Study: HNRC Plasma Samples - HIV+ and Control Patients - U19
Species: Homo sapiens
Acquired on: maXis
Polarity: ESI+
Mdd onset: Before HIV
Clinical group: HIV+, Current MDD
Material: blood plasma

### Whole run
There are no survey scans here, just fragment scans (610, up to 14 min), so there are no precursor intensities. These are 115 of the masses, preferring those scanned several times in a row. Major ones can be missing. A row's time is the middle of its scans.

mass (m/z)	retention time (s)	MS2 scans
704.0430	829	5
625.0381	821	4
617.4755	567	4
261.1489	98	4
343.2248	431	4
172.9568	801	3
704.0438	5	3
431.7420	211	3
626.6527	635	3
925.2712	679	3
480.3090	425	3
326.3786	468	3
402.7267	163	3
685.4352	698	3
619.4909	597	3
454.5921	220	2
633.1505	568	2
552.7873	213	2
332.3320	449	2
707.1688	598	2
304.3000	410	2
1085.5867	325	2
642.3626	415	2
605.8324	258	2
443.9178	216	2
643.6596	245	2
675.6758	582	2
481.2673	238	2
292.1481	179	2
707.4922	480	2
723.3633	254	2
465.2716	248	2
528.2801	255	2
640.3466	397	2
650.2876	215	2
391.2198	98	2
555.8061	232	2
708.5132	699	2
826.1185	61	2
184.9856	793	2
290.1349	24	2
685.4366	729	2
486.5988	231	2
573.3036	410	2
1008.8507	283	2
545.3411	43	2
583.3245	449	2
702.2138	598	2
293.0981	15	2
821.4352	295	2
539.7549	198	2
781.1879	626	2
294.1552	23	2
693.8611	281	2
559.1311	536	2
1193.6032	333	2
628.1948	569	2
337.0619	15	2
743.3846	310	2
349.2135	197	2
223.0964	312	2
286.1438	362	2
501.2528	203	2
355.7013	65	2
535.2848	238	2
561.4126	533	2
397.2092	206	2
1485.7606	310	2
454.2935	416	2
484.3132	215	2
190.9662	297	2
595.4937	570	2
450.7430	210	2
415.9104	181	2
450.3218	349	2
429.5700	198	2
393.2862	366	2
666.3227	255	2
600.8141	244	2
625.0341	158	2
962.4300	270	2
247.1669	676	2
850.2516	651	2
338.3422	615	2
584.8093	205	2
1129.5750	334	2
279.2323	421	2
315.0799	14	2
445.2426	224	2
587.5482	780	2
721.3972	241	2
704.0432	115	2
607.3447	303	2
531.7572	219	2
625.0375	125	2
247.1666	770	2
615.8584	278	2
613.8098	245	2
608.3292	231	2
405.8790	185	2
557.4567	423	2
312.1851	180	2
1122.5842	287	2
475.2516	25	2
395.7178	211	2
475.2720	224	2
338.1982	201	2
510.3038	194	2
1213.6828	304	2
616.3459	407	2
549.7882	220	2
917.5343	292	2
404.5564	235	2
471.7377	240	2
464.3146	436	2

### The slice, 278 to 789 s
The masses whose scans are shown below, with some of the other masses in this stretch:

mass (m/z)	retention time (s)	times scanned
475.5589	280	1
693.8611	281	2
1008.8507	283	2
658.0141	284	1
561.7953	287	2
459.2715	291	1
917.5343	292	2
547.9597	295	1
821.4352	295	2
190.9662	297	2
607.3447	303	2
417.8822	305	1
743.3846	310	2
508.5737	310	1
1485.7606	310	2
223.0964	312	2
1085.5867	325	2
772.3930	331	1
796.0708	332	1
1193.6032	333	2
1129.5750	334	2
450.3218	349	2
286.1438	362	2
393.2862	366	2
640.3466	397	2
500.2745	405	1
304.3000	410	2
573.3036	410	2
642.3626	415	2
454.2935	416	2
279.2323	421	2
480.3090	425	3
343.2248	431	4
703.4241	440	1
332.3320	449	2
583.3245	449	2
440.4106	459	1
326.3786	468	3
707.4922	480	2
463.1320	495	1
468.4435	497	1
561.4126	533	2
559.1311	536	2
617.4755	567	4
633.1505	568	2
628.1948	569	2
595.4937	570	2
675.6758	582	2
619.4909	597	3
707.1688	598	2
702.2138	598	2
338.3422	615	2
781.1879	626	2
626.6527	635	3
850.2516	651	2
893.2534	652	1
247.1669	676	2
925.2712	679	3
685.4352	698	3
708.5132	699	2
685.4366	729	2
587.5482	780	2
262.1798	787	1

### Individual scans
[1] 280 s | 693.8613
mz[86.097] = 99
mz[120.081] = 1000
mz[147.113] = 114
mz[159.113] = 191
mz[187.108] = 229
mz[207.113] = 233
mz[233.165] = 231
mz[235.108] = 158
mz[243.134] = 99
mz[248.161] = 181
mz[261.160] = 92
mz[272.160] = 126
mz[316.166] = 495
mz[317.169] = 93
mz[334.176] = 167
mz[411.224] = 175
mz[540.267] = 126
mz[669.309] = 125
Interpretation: By mass alone: 159.113 C7H15N2O2+, 147.113 C6H15N2O2+, 120.081 C8H10N+, 86.097 C5H12N+. Often a marker: 120.081 (phenylalanine immonium); isomers are possible.

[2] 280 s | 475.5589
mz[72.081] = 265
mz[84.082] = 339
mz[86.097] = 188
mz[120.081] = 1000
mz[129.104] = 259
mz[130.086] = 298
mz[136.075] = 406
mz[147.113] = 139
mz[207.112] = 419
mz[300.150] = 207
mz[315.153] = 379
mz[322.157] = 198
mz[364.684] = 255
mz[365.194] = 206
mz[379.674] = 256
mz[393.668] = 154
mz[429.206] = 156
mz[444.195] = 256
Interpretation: By mass alone: 147.113 C6H15N2O2+, 120.081 C8H10N+, 86.097 C5H12N+, 72.081 C4H10N+. Often a marker: 120.081 (phenylalanine immonium), 86.097 (leucine or isoleucine immonium); isomers are possible.

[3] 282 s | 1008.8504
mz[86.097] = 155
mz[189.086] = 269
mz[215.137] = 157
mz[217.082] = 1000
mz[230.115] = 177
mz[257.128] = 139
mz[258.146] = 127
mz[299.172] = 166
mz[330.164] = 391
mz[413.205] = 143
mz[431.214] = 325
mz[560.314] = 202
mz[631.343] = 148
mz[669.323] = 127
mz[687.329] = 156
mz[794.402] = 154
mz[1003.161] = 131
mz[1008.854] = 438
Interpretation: By mass alone: 86.097 C5H12N+. Often a marker: 86.097 (leucine or isoleucine immonium); isomers are possible.

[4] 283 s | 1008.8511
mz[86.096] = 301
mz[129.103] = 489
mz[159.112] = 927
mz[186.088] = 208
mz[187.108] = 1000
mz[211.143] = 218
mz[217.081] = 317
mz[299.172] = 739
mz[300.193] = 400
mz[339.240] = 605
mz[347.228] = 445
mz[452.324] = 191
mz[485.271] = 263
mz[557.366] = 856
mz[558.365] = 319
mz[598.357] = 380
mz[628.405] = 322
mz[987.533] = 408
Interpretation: By mass alone: 159.112 C7H15N2O2+, 86.096 C5H12N+. Often a marker: 86.096 (leucine or isoleucine immonium); isomers are possible.

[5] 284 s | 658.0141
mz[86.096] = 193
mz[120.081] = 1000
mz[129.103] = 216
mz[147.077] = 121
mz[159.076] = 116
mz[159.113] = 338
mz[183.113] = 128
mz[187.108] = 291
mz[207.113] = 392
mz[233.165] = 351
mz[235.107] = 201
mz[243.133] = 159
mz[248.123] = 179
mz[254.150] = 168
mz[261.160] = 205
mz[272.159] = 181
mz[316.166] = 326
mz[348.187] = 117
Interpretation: By mass alone: 159.113 C7H15N2O2+, 159.076 C6H11N2O3+, 147.077 C5H11N2O3+, 129.103 C6H13N2O+, 120.081 C8H10N+, 86.096 C5H12N+. Often a marker: 120.081 (phenylalanine immonium), 86.096 (leucine or isoleucine immonium); isomers are possible.

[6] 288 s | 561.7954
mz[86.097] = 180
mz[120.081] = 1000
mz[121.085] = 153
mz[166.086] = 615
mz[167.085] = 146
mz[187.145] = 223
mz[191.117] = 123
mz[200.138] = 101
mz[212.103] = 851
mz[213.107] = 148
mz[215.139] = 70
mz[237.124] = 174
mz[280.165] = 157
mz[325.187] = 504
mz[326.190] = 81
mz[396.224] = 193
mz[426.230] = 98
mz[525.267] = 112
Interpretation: By mass alone: 120.081 C8H10N+, 86.097 C5H12N+. Often a marker: 120.081 (phenylalanine immonium), 86.097 (leucine or isoleucine immonium); isomers are possible.

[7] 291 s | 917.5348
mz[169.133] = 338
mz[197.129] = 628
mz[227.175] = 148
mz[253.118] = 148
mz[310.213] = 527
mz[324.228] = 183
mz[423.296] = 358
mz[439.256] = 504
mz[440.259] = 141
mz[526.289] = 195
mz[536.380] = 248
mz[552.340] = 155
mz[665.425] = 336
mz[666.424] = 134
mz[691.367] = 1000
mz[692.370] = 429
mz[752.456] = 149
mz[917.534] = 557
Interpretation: Tentative composition C45H73N8O12+. (p = 0.69).
Assigned peaks: 169.133 = C9H17N2O+; 197.129 = C10H17N2O2+; 227.175 = C12H23N2O2+; 253.118 = C12H17N2O4+; 310.213 = C16H28N3O3+; 324.228 = C17H30N3O3+; 552.340 = C27H46N5O7+; 917.534 = C45H73N8O12+ (precursor)

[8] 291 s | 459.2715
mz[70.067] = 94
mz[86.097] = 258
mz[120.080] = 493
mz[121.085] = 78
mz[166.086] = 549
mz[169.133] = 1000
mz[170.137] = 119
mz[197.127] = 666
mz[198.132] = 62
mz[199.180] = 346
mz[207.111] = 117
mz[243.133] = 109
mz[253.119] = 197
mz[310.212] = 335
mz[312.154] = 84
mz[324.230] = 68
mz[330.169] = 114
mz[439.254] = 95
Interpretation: By mass alone: 120.080 C8H10N+, 86.097 C5H12N+. Often a marker: 120.080 (phenylalanine immonium), 86.097 (leucine or isoleucine immonium); isomers are possible.

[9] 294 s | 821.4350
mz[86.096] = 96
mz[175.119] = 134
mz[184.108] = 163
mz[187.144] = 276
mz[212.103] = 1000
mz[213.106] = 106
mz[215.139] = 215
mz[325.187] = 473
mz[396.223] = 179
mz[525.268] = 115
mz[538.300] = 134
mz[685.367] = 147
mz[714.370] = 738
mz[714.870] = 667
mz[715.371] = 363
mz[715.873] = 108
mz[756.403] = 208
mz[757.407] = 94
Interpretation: By mass alone: 86.096 C5H12N+.

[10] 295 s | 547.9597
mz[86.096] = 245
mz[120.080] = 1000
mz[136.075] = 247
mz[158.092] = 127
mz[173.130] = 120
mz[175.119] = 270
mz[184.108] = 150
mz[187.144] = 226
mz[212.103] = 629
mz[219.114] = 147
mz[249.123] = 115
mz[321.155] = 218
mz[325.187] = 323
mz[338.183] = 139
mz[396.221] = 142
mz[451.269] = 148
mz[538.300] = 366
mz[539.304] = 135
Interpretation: By mass alone: 158.092 C6H12N3O2+, 136.075 C8H10NO+, 120.080 C8H10N+, 86.096 C5H12N+. Often a marker: 136.075 (tyrosine immonium), 120.080 (phenylalanine immonium), 86.096 (leucine or isoleucine immonium); isomers are possible.

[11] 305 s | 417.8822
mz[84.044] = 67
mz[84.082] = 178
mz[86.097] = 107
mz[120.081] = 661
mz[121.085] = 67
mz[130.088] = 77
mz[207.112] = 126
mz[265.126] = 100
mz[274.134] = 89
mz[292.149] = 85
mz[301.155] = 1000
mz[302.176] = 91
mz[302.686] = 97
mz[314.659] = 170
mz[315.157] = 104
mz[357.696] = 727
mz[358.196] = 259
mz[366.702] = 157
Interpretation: By mass alone: 120.081 C8H10N+, 84.044 C4H6NO+. Often a marker: 120.081 (phenylalanine immonium); isomers are possible.

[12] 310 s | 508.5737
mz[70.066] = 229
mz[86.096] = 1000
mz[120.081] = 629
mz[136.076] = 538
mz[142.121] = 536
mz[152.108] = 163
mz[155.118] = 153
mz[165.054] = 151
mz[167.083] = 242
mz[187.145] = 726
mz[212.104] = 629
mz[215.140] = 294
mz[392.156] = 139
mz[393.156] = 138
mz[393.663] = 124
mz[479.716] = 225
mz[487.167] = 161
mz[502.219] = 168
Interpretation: By mass alone: 155.118 C8H15N2O+, 136.076 C8H10NO+, 120.081 C8H10N+, 86.096 C5H12N+. Often a marker: 136.076 (tyrosine immonium), 120.081 (phenylalanine immonium), 86.096 (leucine or isoleucine immonium); isomers are possible.

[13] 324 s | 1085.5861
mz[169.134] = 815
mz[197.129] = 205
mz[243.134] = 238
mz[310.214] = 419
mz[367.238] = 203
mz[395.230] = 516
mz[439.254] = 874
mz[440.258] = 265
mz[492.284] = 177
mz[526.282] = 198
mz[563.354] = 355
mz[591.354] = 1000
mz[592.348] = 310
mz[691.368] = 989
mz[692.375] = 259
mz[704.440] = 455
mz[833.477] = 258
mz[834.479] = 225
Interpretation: By mass alone: 169.134 C9H17N2O+.

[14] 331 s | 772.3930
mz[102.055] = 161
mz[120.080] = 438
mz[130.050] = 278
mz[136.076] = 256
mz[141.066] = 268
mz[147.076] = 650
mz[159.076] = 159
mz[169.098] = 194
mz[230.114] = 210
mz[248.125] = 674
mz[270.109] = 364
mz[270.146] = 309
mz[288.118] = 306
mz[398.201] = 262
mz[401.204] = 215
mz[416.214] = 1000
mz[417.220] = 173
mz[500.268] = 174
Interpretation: By mass alone: 141.066 C6H9N2O2+, 136.076 C8H10NO+, 130.050 C5H8NO3+, 102.055 C4H8NO2+. Often a marker: 136.076 (tyrosine immonium); isomers are possible.

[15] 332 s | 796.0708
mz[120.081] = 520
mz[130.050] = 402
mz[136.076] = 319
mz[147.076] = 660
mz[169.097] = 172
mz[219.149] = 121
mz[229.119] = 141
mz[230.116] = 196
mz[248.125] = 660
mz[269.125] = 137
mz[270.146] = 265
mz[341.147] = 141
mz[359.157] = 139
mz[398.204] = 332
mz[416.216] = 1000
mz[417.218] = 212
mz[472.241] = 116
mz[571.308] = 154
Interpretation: By mass alone: 169.097 C8H13N2O2+, 147.076 C5H11N2O3+, 130.050 C5H8NO3+, 120.081 C8H10N+. Often a marker: 120.081 (phenylalanine immonium); isomers are possible.

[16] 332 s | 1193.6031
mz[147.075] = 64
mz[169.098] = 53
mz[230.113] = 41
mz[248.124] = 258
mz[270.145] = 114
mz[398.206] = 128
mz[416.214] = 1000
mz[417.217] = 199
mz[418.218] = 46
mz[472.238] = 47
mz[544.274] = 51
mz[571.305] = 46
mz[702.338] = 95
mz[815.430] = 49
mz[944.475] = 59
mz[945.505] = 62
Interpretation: A weak lead: LPI 18:2, C27H49O12P, [2M+H]+. Another ion of the same compound would help confirm this. (p = 0.52).
Assigned peaks: 169.098 = C6H18O3P+; 416.214 = C31H28O+•

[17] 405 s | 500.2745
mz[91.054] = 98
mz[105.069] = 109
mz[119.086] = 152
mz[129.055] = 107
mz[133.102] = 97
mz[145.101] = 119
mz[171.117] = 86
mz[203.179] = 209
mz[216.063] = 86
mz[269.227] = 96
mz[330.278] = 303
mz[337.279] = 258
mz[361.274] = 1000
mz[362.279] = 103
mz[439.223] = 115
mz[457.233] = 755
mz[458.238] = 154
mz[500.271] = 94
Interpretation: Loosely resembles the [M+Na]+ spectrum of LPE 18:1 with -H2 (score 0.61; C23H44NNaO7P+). By mass alone: 171.117 C13H15+, 129.055 C6H9O3+, 119.086 C9H11+, 91.054 C7H7+.

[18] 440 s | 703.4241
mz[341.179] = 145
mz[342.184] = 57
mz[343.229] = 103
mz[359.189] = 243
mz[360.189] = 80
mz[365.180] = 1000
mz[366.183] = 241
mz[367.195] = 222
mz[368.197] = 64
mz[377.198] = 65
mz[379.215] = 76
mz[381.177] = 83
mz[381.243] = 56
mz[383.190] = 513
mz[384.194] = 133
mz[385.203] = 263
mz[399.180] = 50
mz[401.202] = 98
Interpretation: Unassigned.

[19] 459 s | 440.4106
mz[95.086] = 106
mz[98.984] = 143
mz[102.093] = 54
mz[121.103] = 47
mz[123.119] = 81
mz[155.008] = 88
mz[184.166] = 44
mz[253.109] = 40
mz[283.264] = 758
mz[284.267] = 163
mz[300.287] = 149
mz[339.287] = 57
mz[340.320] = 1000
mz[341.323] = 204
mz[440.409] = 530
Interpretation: The ion is C27H54NO3+. A better scan would help confirm this.

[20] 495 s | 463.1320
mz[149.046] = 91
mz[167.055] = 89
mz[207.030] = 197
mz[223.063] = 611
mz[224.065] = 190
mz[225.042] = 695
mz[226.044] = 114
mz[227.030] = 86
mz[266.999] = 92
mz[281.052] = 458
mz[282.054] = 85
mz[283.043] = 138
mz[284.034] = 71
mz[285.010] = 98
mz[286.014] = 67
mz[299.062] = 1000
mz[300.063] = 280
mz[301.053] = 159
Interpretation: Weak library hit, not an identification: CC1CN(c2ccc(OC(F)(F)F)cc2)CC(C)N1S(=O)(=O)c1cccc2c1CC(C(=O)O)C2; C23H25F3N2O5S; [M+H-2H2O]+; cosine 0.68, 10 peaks. By mass alone: 149.046 C6H5N4O+.

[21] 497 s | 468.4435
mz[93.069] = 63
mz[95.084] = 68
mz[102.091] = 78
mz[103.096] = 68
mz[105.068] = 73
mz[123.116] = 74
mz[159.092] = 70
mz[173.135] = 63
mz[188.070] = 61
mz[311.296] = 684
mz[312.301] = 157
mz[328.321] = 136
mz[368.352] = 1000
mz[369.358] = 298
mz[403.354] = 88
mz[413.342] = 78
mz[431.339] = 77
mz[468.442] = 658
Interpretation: Tentatively CCCCCCCCCCCCCCCCCC(=O)OCCN1C(C)(C)CC(O)CC1(C)C or a related isomer (C29H57NO3, [M+H]+).

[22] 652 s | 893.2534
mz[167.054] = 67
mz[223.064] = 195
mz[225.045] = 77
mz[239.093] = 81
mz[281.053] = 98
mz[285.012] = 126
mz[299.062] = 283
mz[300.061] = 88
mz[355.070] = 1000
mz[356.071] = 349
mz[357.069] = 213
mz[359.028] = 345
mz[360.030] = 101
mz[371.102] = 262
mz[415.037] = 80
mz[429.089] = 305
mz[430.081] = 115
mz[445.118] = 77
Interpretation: Reads as siloxane background ion. (p = 0.95)

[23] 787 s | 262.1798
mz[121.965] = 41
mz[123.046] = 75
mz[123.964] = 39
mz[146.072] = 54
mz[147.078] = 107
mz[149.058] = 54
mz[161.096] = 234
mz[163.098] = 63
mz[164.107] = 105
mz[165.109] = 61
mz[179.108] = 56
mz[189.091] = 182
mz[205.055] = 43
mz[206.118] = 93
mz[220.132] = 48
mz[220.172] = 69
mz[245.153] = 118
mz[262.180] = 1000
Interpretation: The ion is C16H24NO2+.

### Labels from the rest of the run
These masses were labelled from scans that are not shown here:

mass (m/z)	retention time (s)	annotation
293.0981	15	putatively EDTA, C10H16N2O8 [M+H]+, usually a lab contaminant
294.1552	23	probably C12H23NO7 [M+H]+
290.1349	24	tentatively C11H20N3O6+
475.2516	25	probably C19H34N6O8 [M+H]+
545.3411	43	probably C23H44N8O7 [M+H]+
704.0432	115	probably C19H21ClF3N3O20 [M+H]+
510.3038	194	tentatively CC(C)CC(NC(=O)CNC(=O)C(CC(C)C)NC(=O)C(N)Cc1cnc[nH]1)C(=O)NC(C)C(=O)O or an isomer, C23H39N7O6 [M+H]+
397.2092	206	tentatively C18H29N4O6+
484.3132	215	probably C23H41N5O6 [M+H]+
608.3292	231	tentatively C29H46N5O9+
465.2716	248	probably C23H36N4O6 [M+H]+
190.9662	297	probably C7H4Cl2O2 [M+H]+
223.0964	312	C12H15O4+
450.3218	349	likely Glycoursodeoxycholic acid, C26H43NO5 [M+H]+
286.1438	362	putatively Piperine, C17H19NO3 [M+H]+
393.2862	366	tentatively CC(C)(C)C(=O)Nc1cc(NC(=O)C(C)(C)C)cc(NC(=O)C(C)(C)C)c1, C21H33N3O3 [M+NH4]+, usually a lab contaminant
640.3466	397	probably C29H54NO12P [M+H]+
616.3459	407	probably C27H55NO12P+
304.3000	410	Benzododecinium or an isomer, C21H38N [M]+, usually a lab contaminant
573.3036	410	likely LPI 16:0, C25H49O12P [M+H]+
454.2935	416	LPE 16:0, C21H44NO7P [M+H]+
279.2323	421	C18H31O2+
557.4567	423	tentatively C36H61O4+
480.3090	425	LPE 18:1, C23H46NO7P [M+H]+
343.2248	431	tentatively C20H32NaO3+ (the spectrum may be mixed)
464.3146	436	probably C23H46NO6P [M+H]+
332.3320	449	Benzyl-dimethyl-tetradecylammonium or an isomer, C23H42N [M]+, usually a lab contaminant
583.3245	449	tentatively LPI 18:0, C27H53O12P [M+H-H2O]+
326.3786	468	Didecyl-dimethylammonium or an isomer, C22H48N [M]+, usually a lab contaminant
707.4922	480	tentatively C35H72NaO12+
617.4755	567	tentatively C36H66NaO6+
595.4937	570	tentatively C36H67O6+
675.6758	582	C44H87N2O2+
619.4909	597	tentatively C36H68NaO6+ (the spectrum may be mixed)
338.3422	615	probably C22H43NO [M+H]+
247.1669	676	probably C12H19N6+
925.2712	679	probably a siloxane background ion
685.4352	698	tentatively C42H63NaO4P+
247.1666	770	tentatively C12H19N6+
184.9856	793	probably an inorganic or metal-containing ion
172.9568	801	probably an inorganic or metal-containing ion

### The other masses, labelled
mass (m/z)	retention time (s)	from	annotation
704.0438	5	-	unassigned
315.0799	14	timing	probably [M+Na]+ of the molecule that gives 293.0981 (putatively EDTA), usually a lab contaminant
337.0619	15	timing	probably [M+2Na-H]+ of the molecule that gives 293.0981 (putatively EDTA), usually a lab contaminant
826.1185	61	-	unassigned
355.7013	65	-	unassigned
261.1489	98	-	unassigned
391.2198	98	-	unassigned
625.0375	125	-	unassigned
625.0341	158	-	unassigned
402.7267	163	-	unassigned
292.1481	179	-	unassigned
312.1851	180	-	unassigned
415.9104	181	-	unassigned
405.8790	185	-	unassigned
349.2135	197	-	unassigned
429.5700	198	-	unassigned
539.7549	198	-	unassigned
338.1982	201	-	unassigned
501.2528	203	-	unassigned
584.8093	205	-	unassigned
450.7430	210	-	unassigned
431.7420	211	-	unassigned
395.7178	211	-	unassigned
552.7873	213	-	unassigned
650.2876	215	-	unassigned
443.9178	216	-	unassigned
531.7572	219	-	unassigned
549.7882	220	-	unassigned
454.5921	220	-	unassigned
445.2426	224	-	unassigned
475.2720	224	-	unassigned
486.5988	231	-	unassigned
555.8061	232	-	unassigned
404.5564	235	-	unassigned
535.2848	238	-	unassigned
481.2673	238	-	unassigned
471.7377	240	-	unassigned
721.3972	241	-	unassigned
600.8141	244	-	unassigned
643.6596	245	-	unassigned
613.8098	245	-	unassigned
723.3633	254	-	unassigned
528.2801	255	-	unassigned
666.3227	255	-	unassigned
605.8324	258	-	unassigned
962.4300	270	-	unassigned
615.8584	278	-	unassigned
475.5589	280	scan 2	unassigned
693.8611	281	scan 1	unassigned
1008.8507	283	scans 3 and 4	unassigned
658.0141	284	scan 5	unassigned
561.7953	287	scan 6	unassigned
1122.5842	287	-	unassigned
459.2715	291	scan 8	unassigned
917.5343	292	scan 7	tentatively C45H73N8O12+
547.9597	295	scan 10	unassigned
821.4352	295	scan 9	unassigned
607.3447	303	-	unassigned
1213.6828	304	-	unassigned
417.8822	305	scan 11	unassigned
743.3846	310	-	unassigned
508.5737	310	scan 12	unassigned
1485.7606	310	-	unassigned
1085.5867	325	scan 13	unassigned
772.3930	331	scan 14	unassigned
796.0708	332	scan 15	unassigned
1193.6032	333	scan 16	tentatively LPI 18:2, C27H49O12P [2M+H]+
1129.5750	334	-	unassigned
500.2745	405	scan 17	unassigned
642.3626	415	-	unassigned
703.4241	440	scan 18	unassigned
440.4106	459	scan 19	probably C27H54NO3+
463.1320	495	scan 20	unassigned
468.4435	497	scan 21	tentatively CCCCCCCCCCCCCCCCCC(=O)OCCN1C(C)(C)CC(O)CC1(C)C or an isomer, C29H57NO3 [M+H]+, usually a lab contaminant
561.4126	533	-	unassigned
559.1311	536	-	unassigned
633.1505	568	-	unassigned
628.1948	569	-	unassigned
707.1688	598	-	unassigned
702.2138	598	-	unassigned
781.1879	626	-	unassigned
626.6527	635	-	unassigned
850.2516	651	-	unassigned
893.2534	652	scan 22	probably a siloxane background ion
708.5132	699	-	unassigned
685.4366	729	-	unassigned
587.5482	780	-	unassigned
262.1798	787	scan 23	probably C16H24NO2+
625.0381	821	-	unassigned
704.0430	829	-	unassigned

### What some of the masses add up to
- At 15 s, 3 masses probably come from one molecule, putatively EDTA (C10H16N2O8), usually a lab contaminant: 293.0981 [M+H]+, 315.0799 [M+Na]+ and 337.0619 [M+2Na-H]+.